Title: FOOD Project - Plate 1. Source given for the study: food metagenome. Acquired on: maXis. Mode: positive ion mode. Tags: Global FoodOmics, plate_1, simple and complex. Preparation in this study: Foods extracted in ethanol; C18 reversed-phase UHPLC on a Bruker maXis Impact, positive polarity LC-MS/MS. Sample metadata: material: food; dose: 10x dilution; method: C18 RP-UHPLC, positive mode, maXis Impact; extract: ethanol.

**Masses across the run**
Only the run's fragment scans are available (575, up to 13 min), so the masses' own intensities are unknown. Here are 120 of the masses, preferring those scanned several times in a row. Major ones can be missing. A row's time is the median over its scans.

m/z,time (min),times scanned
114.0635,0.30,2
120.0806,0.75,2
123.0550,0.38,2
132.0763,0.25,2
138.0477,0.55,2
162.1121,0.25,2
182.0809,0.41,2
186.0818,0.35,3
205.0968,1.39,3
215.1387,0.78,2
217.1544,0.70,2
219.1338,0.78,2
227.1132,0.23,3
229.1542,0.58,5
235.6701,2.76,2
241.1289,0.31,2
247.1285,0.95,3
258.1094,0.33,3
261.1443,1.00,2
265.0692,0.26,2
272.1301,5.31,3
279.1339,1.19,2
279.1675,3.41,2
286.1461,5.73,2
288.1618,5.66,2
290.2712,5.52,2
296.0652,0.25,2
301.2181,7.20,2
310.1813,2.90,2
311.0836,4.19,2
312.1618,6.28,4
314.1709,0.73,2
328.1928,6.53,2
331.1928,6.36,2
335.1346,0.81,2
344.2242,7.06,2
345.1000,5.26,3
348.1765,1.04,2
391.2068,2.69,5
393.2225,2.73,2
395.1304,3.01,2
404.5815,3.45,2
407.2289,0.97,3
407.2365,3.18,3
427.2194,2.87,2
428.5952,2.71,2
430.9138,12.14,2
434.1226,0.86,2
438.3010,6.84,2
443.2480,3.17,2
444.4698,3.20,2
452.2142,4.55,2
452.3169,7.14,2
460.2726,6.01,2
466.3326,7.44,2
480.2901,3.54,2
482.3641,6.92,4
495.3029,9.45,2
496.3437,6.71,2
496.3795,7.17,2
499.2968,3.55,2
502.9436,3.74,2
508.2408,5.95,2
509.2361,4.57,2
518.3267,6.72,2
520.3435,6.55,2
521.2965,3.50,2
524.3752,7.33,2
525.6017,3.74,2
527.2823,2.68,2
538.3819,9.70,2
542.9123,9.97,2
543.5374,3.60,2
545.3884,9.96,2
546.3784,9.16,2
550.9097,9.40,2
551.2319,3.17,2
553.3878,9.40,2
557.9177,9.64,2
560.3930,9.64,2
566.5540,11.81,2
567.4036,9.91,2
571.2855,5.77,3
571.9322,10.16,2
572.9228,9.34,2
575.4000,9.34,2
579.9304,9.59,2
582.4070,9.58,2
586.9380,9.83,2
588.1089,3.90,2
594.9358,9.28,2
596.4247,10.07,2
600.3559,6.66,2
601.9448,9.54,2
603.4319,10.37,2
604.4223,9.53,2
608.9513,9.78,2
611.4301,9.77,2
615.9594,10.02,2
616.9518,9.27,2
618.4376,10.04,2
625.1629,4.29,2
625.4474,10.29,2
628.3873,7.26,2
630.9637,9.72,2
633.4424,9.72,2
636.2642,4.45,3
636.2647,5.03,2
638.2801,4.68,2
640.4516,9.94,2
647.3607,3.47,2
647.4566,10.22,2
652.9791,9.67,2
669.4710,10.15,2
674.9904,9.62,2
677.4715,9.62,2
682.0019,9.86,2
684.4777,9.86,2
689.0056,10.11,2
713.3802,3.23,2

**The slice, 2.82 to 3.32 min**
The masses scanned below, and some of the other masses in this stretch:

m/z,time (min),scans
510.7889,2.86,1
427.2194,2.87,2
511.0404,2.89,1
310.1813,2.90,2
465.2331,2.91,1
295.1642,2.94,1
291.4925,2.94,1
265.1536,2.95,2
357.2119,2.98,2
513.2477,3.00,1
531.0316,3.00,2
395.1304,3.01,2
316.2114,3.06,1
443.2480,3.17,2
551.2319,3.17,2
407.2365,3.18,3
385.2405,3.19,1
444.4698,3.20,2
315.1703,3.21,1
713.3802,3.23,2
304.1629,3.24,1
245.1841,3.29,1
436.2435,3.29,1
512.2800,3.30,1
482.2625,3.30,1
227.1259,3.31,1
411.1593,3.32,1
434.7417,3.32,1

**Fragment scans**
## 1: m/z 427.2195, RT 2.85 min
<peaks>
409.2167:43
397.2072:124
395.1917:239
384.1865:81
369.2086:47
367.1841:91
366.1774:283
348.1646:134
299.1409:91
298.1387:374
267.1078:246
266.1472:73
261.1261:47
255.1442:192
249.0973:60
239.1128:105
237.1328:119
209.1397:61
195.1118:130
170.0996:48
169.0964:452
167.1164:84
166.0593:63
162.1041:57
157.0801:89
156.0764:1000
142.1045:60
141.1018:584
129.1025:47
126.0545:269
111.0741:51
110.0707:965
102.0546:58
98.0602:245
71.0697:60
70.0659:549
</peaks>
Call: Mass differences fit CH2O to 397.2072, CH4O to 395.1917. Low-mass fragments fit 102.0546 C4H8NO2+, 70.0659 C4H8N+.

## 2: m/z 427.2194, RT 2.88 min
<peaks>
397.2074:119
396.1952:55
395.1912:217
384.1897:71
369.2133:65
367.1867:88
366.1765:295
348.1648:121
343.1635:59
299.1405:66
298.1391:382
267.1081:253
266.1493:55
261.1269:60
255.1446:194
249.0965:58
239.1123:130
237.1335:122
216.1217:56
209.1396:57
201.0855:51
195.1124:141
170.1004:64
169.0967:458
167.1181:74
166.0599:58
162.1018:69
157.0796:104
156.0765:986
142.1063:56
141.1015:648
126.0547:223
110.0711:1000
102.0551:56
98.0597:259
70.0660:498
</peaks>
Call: Mass differences fit CH2O to 397.2074, CH4O to 395.1912. Low-mass fragments fit 102.0551 C4H8NO2+, 70.0660 C4H8N+.

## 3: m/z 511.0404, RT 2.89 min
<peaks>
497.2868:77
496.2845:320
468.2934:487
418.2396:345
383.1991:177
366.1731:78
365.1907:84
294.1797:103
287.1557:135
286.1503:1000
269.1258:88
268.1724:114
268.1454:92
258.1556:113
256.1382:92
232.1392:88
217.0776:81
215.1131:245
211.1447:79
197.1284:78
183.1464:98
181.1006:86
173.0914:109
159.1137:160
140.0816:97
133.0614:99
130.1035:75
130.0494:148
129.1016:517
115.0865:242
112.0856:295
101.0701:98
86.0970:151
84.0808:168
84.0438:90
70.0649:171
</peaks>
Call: Low-mass fragments fit 115.0865 C5H11N2O+, 86.0970 C5H12N+, 84.0808 C5H10N+, 70.0649 C4H8N+.

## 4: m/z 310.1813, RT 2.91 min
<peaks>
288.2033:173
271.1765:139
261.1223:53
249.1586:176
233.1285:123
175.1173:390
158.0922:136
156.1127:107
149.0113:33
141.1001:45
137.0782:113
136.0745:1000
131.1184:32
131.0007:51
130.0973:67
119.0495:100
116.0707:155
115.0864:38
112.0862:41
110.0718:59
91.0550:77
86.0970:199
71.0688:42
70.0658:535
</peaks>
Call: Best ion formula, uncertain: C20H24NO2+. The call may need more than this one scan.

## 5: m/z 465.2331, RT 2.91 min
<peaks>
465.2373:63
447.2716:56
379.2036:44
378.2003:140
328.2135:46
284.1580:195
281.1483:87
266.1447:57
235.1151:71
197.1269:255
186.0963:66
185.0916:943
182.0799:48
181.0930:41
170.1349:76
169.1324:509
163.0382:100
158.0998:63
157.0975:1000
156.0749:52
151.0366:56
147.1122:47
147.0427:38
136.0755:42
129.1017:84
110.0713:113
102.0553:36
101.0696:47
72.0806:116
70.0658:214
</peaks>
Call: Ion C22H33N4O7+, likely [M+H]+ of C22H32N4O7; structure open. Confidence 0.97.
Assigned peaks:
70.0658 C4H8N+
72.0806 C4H10N+
110.0713 C5H8N3+
129.1017 C6H13N2O+
136.0755 C8H10NO+
151.0366 C3H7N2O5+
157.0975 C7H13N2O2+
181.0930 C4H13N4O4+
185.0916 C8H13N2O3+
197.1269 C5H17N4O4+
281.1483 C9H21N4O6+
328.2135 C17H30NO5+
465.2373 precursor
Ranked candidates for C22H32N4O7 [M+H]+:
CC(C)C(NC(=O)C1CCCN1C(=O)C(N)CO)C(=O)NC(Cc1ccc(O)cc1)C(=O)O (in silico): 0.21
none of these: 0.79

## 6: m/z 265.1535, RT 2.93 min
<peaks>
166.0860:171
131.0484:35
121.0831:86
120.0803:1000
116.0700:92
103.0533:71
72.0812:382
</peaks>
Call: Low-mass fragments fit 116.0700 C5H10NO2+, 72.0812 C4H10N+.

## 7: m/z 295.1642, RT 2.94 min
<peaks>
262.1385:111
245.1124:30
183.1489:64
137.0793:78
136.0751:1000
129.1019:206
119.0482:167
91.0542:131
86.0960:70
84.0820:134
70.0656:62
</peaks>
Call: Low-mass fragments fit 86.0960 C5H12N+, 84.0820 C5H10N+, 70.0656 C4H8N+.

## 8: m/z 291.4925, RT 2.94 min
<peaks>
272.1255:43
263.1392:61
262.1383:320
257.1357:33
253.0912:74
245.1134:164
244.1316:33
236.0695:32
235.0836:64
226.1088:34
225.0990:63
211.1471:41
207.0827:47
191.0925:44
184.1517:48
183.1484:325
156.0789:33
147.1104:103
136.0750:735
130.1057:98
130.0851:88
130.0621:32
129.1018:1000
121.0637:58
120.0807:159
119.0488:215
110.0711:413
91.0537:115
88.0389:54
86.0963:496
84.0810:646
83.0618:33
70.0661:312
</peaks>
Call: Low-mass fragments fit 88.0389 C3H6NO2+, 86.0963 C5H12N+, 84.0810 C5H10N+, 70.0661 C4H8N+.

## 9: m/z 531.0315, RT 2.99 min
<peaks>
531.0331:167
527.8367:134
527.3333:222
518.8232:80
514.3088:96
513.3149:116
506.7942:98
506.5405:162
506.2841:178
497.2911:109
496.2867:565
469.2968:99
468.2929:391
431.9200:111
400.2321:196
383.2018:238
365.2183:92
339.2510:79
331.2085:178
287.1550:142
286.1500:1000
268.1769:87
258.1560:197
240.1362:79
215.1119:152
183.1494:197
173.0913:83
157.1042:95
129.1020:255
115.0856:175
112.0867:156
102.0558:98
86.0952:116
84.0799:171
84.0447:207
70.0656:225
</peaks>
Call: Low-mass fragments fit 102.0558 C4H8NO2+, 84.0447 C4H6NO+, 70.0656 C4H8N+.

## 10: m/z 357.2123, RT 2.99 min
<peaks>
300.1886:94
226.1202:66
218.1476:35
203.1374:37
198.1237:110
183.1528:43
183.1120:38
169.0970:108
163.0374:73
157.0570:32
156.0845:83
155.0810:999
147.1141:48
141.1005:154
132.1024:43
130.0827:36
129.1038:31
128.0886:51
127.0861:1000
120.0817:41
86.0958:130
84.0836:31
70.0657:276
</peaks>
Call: Best ion formula, uncertain: C16H29N4O5+. Confidence 0.70.
Assigned peaks:
70.0657 C4H8N+
86.0958 C5H12N+
120.0817 C8H10N+
127.0861 C6H11N2O+
132.1024 C6H14NO2+
147.1141 C6H15N2O2+
155.0810 C7H11N2O2+
169.0970 C8H13N2O2+
198.1237 C9H16N3O2+
226.1202 C10H16N3O3+

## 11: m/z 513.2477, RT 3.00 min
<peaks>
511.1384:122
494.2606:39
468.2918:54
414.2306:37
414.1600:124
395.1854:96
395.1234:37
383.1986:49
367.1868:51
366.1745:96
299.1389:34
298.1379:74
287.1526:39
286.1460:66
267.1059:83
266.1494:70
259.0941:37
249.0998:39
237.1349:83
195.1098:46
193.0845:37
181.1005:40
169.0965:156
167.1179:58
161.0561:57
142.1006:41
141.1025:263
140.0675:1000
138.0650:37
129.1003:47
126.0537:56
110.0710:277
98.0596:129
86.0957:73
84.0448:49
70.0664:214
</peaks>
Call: Low-mass fragments fit 86.0957 C5H12N+, 70.0664 C4H8N+.

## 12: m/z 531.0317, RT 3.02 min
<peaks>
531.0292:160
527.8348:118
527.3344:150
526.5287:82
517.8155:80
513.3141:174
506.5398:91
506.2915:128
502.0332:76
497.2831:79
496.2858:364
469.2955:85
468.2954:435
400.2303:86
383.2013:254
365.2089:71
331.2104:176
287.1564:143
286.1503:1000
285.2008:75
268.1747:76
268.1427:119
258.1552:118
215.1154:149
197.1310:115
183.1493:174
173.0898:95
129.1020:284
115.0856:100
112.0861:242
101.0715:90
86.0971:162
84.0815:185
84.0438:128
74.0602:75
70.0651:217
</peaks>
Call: Low-mass fragments fit 101.0715 C4H9N2O+, 86.0971 C5H12N+, 84.0815 C5H10N+, 74.0602 C3H8NO+, 70.0651 C4H8N+.

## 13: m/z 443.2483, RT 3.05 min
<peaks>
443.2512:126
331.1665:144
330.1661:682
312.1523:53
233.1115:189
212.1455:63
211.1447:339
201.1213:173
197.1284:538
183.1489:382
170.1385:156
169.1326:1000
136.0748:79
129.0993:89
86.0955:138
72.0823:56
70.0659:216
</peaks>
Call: Ion C20H35N4O7+, likely [M+H]+ of C20H34N4O7; structure open. Confidence 0.90.
Assigned peaks:
70.0659 C4H8N+
72.0823 C4H10N+
183.1489 C10H19N2O+
197.1284 C10H17N2O2+
211.1447 C11H19N2O2+
330.1661 C14H24N3O6+
443.2512 precursor
Ranked candidates for C20H34N4O7 [M+H]+:
CCC(C)C(N)C(=O)N1CCCC1C(=O)NC(C(=O)NC(CC(=O)O)C(=O)O)C(C)C (in silico): 0.08
CC(C)CC(N)C(=O)N1CCCC1C(=O)NC(C(=O)NC(CC(=O)O)C(=O)O)C(C)C (in silico): 0.05
none of these: 0.87

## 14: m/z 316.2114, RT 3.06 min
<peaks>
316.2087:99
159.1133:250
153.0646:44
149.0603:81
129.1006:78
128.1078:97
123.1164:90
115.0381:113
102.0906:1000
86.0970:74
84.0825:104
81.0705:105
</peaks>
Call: Ion C16H30NO5+, likely [M+H]+ of C16H29NO5; structure open. Confidence 0.87.
Assigned peaks:
81.0705 C6H9+
84.0825 C5H10N+
86.0970 C5H12N+
102.0906 C5H12NO+
123.1164 C9H15+
128.1078 C7H14NO+
149.0603 C9H9O2+
Ranked candidates for C16H29NO5 [M+H]+:
COC(=O)CCC(=O)OCCN1C(C)(C)CC(O)CC1(C)C: 0.11
CC1(C)CC(OC(=O)CCCC(=O)O)CC(C)(C)N1CCO (in silico): 0.03
COC(=O)CCC(=O)OC1CC(C)(C)N(CCO)C(C)(C)C1 (in silico): 0.03
none of these: 0.83

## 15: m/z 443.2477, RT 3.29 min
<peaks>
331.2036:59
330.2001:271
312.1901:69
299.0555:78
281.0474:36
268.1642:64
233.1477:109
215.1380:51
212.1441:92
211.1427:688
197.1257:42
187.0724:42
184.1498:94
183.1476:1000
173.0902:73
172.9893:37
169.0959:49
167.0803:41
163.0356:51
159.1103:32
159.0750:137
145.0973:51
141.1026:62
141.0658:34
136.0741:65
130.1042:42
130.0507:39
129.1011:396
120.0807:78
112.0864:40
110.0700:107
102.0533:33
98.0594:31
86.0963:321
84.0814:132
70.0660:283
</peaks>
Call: Low-mass fragments fit 145.0973 C6H13N2O2+, 86.0963 C5H12N+, 84.0814 C5H10N+, 70.0660 C4H8N+.

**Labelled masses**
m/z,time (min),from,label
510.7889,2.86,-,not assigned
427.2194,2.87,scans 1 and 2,not assigned
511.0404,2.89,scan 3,not assigned
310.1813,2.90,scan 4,tentatively C20H24NO2+
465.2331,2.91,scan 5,probably C22H32N4O7 [M+H]+
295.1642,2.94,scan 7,not assigned
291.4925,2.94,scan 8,not assigned
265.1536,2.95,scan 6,not assigned
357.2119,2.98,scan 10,tentatively C16H29N4O5+
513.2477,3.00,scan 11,not assigned
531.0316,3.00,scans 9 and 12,not assigned
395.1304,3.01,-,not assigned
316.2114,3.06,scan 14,probably C16H29NO5 [M+H]+
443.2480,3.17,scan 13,probably C20H34N4O7 [M+H]+
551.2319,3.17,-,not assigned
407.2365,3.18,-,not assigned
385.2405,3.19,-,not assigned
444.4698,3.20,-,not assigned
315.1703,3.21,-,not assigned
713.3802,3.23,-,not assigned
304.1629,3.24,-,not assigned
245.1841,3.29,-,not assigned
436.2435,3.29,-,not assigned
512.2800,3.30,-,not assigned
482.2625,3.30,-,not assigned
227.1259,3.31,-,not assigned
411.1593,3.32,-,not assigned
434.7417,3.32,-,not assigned